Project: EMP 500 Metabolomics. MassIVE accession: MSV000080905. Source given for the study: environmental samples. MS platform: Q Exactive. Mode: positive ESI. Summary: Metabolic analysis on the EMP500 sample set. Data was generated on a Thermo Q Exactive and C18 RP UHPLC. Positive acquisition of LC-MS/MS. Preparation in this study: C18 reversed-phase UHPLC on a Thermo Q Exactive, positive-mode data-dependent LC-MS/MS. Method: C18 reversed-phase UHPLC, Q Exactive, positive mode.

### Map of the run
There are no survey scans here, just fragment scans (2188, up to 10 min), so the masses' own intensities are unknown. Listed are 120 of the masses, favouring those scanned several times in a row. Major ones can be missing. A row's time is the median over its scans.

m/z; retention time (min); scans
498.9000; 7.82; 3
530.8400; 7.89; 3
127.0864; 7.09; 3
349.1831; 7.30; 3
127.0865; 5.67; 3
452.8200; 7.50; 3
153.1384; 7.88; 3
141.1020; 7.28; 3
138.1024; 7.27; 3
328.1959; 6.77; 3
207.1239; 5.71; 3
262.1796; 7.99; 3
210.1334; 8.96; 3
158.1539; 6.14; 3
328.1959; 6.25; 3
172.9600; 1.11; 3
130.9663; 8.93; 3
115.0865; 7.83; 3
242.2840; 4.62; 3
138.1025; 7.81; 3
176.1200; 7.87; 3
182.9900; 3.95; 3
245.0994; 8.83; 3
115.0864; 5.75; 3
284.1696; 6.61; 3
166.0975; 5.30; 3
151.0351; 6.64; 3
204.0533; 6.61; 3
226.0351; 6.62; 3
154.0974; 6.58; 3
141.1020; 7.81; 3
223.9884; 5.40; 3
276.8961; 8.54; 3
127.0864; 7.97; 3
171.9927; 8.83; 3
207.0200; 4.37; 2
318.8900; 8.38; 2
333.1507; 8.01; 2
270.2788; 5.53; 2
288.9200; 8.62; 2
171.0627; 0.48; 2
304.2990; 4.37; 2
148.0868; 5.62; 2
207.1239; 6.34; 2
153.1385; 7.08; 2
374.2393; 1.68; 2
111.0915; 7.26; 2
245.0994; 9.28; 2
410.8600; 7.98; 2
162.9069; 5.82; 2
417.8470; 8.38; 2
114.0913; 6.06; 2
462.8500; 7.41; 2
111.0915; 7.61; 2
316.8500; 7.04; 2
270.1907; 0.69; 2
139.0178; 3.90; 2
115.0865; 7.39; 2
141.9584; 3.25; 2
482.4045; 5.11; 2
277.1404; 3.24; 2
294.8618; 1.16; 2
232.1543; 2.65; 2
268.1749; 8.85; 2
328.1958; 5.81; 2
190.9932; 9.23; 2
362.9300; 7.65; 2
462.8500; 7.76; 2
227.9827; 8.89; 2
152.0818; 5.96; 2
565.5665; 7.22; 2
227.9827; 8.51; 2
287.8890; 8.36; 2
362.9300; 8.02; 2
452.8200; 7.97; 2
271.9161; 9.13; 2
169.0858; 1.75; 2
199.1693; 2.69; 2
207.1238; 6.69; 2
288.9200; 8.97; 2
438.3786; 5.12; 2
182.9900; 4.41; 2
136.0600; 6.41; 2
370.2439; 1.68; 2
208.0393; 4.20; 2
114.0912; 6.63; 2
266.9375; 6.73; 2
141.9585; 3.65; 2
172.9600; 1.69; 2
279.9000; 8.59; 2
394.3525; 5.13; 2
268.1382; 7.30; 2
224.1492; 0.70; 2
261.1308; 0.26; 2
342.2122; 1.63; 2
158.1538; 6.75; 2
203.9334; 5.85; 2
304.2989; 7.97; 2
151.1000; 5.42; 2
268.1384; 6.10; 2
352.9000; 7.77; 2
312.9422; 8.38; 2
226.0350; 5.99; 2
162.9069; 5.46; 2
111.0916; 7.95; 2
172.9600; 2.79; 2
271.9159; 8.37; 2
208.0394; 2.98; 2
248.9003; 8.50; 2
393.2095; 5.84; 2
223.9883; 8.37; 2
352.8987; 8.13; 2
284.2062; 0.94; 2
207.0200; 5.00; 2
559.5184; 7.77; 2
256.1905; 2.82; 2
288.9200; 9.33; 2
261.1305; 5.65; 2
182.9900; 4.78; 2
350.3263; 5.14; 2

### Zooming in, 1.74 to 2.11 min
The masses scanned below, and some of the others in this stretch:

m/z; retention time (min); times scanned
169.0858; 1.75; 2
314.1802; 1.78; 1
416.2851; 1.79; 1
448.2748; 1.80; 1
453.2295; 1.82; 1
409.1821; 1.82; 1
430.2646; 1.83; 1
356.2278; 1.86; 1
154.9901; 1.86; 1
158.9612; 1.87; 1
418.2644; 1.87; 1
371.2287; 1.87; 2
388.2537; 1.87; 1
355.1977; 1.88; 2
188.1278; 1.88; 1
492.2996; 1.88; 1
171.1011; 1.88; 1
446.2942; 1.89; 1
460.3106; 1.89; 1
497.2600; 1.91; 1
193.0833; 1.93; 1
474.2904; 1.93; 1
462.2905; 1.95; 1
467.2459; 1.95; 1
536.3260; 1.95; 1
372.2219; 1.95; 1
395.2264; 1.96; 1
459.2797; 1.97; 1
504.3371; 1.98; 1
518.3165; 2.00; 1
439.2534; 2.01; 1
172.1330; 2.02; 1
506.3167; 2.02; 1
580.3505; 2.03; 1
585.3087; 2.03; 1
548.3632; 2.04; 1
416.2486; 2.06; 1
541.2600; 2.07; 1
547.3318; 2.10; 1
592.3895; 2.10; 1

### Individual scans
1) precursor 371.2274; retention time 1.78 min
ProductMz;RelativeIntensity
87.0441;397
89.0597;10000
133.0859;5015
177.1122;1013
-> Likely Octaethylene glycol, OCCOCCOCCOCCOCCOCCOCCOCCO (C16H34O9, [M+H]+). Confidence 0.73.
Peak formulas, by exact mass:
89.0597 C4H9O2+ from *CCOCCO
177.1122 C8H17O4+ from *CCOCCOCCOCCO
Candidates for C16H34O9 [M+H]+, with the chance of each:
Octaethylene glycol, OCCOCCOCCOCCOCCOCCOCCOCCO, p=0.73
something else, p=0.27

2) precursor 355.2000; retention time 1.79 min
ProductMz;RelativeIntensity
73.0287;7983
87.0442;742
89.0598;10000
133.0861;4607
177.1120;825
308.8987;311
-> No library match. Formula: undetermined. Small ions: 89.0598 C4H9O2+, 87.0442 C4H7O2+, 73.0287 C3H5O2+.

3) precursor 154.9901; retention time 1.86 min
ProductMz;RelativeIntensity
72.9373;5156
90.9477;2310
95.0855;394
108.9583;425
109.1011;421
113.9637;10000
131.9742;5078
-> Reads as inorganic or metal-containing ion. Confidence 0.80.

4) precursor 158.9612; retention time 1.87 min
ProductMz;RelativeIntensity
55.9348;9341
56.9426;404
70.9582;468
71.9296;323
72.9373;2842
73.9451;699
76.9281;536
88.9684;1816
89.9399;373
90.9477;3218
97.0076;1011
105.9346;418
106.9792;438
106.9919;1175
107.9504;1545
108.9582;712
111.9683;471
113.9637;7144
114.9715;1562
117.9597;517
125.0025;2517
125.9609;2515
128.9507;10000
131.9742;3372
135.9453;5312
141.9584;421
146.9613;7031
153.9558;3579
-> Reads as inorganic or metal-containing ion. Confidence 0.80.

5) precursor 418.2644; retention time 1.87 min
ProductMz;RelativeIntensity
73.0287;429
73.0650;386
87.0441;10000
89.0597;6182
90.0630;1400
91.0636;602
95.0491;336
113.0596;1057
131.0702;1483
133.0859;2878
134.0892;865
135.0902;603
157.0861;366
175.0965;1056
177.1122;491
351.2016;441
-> Tentatively COC(O)COCCOCCOCCOCCOCCOCCOCCO or a related isomer (C17H36O10, [M+NH4]+). Confidence 0.50.
Peak formulas, by exact mass:
73.0287 C3H5O2+
87.0441 C4H7O2+
89.0597 C4H9O2+
113.0596 C6H9O2+
131.0702 C6H11O3+
175.0965 C8H15O4+
177.1122 C8H17O4+
351.2016 C16H31O8+
Candidates for C17H36O10 [M+NH4]+, with the chance of each:
COC(O)COCCOCCOCCOCCOCCOCCOCCO, p=0.17
something else, p=0.83

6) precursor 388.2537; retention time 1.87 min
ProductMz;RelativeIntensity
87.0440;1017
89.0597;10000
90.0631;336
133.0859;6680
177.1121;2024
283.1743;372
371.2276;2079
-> Likely Octaethylene glycol, OCCOCCOCCOCCOCCOCCOCCOCCO (C16H34O9, [M+NH4]+). Confidence 0.90. Likely class: Organooxygen compounds.
Peak formulas, by exact mass:
87.0440 C4H7O2+
89.0597 C4H9O2+ from *CCOCCO
177.1121 C8H17O4+ from *CCOCCOCCOCCO
371.2276 C16H35O9+
Candidates for C16H34O9 [M+NH4]+, with the chance of each:
Octaethylene glycol, OCCOCCOCCOCCOCCOCCOCCOCCO, p=0.90
something else, p=0.10

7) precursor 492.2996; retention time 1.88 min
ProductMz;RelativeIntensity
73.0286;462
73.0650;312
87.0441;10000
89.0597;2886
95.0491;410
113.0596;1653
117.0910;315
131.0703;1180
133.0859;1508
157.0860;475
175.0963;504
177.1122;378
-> Tentatively OCCOCCOCCOCCOCCOOCCOCCOCCOCCOCCO or a related isomer (C20H42O12, [M+NH4]+). Confidence 0.52. Likely class: Organooxygen compounds.
Peak formulas, by exact mass:
73.0286 C3H5O2+
87.0441 C4H7O2+
89.0597 C4H9O2+
95.0491 C6H7O+
113.0596 C6H9O2+
131.0703 C6H11O3+
157.0860 C8H13O3+
175.0963 C8H15O4+
Candidates for C20H42O12 [M+NH4]+, with the chance of each:
OCCOCCOCCOCCOCCOOCCOCCOCCOCCOCCO, p=0.20
something else, p=0.80

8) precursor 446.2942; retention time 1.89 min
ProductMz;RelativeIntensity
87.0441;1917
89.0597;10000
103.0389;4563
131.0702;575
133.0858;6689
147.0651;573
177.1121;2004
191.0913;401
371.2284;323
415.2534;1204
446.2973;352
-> Likely formula C19H40O10 ([M+NH4]+, ion C19H44NO10+). Confidence 0.85. Likely class: Organooxygen compounds.
Peak formulas, by exact mass:
87.0441 C4H7O2+
89.0597 C4H9O2+
103.0389 C4H7O3+
131.0702 C6H11O3+
147.0651 C6H11O4+
177.1121 C8H17O4+
191.0913 C8H15O5+
415.2534 C18H39O10+
446.2973 C19H44NO10+ (precursor)
Candidates for C19H40O10 [M+NH4]+, with the chance of each:
nonaethylene glycol monomethyl ether, COCCOCCOCCOCCOCCOCCOCCOCCOCCO, p=0.46
something else, p=0.54

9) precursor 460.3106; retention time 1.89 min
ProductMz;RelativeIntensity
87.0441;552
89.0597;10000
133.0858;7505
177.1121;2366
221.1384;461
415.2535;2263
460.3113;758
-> Tentatively PEG-10EO, CCOCCOCCOCCOCCOCCOCCOCCOCCOCCO (C20H42O10, [M+NH4]+). Confidence 0.55. Likely class: Organooxygen compounds.
Peak formulas, by exact mass:
87.0441 C4H7O2+
89.0597 C4H9O2+
177.1121 C8H17O4+
221.1384 C10H21O5+
415.2535 C18H39O10+
460.3113 C20H46NO10+ (precursor)
Candidates for C20H42O10 [M+NH4]+, with the chance of each:
PEG-10EO, CCOCCOCCOCCOCCOCCOCCOCCOCCOCCO, p=0.55
something else, p=0.45

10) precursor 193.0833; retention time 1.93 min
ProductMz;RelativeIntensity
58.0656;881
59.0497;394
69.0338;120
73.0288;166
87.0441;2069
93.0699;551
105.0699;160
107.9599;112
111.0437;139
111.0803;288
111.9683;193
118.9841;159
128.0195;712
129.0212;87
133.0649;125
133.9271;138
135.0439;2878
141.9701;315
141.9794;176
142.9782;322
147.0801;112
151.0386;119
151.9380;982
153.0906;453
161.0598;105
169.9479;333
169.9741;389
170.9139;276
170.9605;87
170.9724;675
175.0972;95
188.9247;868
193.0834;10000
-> The ion is C9H14NaO3+. Another ion of the same compound would help confirm this.

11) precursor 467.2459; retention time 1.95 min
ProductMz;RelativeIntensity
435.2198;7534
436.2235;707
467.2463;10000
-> Likely formula C19H40O11 ([M+Na]+, ion C19H40NaO11+). Another ion of the same compound would help confirm this. Confidence 0.85.
Peak formulas, by exact mass:
435.2198 C18H36NaO10+
467.2463 C19H40NaO11+ (precursor)

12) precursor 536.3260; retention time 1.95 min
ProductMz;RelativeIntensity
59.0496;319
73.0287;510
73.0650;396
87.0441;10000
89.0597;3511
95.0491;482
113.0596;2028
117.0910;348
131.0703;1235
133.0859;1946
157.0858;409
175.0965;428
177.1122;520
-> Likely formula C22H46O13 ([M+NH4]+, ion C22H50NO13+). Confidence 0.84. Likely class: Organooxygen compounds.
Peak formulas, by exact mass:
73.0287 C3H5O2+
87.0441 C4H7O2+
89.0597 C4H9O2+
95.0491 C6H7O+
113.0596 C6H9O2+
131.0703 C6H11O3+
157.0858 C8H13O3+
175.0965 C8H15O4+
177.1122 C8H17O4+

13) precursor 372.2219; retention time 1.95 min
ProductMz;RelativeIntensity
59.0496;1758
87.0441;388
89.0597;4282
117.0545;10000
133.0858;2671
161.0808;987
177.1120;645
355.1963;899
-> Likely COC(=O)COCCOCCOCCOCCOCCOCCO (C15H30O9, [M+NH4]+). Confidence 0.73.
Peak formulas, by exact mass:
59.0496 C3H7O+
89.0597 C4H9O2+ from *CCOCCO
117.0545 C5H9O3+
161.0808 C7H13O4+
177.1120 C8H17O4+ from *CCOCCOCCOCCO
355.1963 C15H31O9+
Candidates for C15H30O9 [M+NH4]+, with the chance of each:
COC(=O)COCCOCCOCCOCCOCCOCCO, p=0.73
O=C(O)CCOCCOCCOCCOCCOCCOCCO, p=0.05
something else, p=0.22

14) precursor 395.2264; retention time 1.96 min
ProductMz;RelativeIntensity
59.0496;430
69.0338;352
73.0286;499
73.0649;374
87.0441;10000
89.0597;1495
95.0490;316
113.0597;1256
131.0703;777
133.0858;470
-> Likely formula C18H34O9 ([M+H]+, ion C18H35O9+). Confidence 0.85.
Peak formulas, by exact mass:
59.0496 C3H7O+
73.0286 C3H5O2+
87.0441 C4H7O2+
89.0597 C4H9O2+
113.0597 C6H9O2+
131.0703 C6H11O3+
Candidates for C18H34O9 [M+H]+, with the chance of each:
C=COCCOCCOCCOCCOCCOCCOCCOC(C)=O, p=0.17
C=COCCOCCOCCOCCOCCOCCOCCC(=O)OC, p=0.05
C#COCCOCCOCCOCCOCCOCCOCCOCCO, p=0.04
CC(=O)OCCOCCOCCOCCOCCOCC1COC(C)(C)O1 (in silico), p=0.03
something else, p=0.71

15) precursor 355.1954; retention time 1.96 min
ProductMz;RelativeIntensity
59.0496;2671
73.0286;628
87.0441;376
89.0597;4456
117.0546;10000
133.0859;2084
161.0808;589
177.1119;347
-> Tentatively COC(=O)COCCOCCOCCOCCOCCOCCO (C15H30O9, [M+H]+). Confidence 0.62. Likely class: Carboxylic acids and derivatives.
Peak formulas, by exact mass:
59.0496 C3H7O+
73.0286 C3H5O2+
89.0597 C4H9O2+
117.0546 C5H9O3+
161.0808 C7H13O4+
Candidates for C15H30O9 [M+H]+, with the chance of each:
COC(=O)COCCOCCOCCOCCOCCOCCO, p=0.62
something else, p=0.38

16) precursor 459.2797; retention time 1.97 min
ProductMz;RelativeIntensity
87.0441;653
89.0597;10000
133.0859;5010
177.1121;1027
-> Tentatively decaethylene glycol, OCCOCCOCCOCCOCCOCCOCCOCCOCCOCCO (C20H42O11, [M+H]+). Confidence 0.67. Likely class: Organooxygen compounds.
Peak formulas, by exact mass:
87.0441 C4H7O2+
89.0597 C4H9O2+
177.1121 C8H17O4+
Candidates for C20H42O11 [M+H]+, with the chance of each:
decaethylene glycol, OCCOCCOCCOCCOCCOCCOCCOCCOCCOCCO, p=0.67
something else, p=0.33

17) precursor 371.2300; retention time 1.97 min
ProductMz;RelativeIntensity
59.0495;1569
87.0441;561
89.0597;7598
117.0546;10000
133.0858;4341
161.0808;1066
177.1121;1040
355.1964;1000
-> Tentatively Octaethylene glycol, OCCOCCOCCOCCOCCOCCOCCOCCO or a related isomer (C16H34O9, [M+H]+). Confidence 0.70.
Peak formulas, by exact mass:
59.0495 C3H7O+
87.0441 C4H7O2+
89.0597 C4H9O2+
117.0546 C5H9O3+
161.0808 C7H13O4+
177.1121 C8H17O4+
355.1964 C15H31O9+
Candidates for C16H34O9 [M+H]+, with the chance of each:
Octaethylene glycol, OCCOCCOCCOCCOCCOCCOCCOCCO, p=0.37
something else, p=0.63

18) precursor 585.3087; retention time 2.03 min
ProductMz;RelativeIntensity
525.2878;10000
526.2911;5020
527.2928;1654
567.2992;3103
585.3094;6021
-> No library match. Formula: undetermined. Precursor loses H2O to 567.2992, C2H4O2 to 525.2878.

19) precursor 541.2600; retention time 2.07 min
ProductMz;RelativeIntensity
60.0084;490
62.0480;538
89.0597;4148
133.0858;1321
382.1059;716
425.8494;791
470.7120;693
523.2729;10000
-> Tentative composition C22H46KO12+. Another ion of the same compound would help confirm this.

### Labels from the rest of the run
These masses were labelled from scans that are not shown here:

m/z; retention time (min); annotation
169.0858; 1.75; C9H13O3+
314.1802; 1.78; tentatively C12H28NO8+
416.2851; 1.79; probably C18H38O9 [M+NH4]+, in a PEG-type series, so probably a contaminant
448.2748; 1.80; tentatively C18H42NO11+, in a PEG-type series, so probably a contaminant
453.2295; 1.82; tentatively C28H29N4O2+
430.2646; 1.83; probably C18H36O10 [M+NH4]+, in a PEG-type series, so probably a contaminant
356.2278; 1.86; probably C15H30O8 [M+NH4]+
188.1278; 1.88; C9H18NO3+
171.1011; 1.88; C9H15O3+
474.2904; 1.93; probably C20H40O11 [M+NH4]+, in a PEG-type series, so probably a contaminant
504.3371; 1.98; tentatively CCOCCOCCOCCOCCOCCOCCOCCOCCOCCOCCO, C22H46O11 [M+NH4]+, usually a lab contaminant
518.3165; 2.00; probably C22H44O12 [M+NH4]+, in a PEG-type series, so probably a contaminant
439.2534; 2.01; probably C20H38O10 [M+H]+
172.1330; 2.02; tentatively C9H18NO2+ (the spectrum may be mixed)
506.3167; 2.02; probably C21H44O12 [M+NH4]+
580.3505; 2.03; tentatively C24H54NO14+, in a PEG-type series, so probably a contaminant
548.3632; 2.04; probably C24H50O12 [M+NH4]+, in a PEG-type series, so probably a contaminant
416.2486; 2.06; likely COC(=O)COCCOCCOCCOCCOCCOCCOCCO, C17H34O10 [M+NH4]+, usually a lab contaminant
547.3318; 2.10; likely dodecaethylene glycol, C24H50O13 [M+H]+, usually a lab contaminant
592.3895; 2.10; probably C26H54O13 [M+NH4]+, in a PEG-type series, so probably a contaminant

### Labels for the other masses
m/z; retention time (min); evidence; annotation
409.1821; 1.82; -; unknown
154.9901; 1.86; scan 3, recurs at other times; probably an inorganic or metal-containing ion (perhaps background, or a peak's tail)
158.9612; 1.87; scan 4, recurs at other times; probably an inorganic or metal-containing ion (perhaps background, or a peak's tail)
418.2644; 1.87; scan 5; tentatively COC(O)COCCOCCOCCOCCOCCOCCOCCO or an isomer, C17H36O10 [M+NH4]+, usually a lab contaminant
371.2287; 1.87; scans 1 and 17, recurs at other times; likely Octaethylene glycol, C16H34O9 [M+H]+, usually a lab contaminant (perhaps background, or a peak's tail)
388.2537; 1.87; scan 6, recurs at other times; likely Octaethylene glycol, C16H34O9 [M+NH4]+, usually a lab contaminant (perhaps background, or a peak's tail)
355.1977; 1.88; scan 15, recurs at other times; tentatively COC(=O)COCCOCCOCCOCCOCCOCCO, C15H30O9 [M+H]+, usually a lab contaminant (perhaps background, or a peak's tail)
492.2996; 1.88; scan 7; tentatively OCCOCCOCCOCCOCCOOCCOCCOCCOCCOCCO or an isomer, C20H42O12 [M+NH4]+, usually a lab contaminant
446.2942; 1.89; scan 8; probably C19H40O10 [M+NH4]+
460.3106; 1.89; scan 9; tentatively PEG-10EO, C20H42O10 [M+NH4]+, usually a lab contaminant
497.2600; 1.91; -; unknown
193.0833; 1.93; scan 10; probably C9H14NaO3+
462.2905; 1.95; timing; probably [M+NH4]+ of the molecule that gives 467.2459 (C19H40O11)
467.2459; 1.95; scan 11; probably C19H40O11 [M+Na]+
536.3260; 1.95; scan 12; probably C22H46O13 [M+NH4]+, in a PEG-type series, so probably a contaminant
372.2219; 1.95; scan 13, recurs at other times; likely COC(=O)COCCOCCOCCOCCOCCOCCO, C15H30O9 [M+NH4]+, usually a lab contaminant (perhaps background, or a peak's tail)
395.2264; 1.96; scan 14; probably C18H34O9 [M+H]+
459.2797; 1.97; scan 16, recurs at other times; tentatively decaethylene glycol, C20H42O11 [M+H]+, usually a lab contaminant (perhaps background, or a peak's tail)
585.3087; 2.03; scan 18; unknown
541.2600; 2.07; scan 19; tentatively C22H46KO12+

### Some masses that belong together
- At 1.95 min, 2 masses probably come from one molecule, C19H40O11: 467.2459 [M+Na]+ and 462.2905 [M+NH4]+.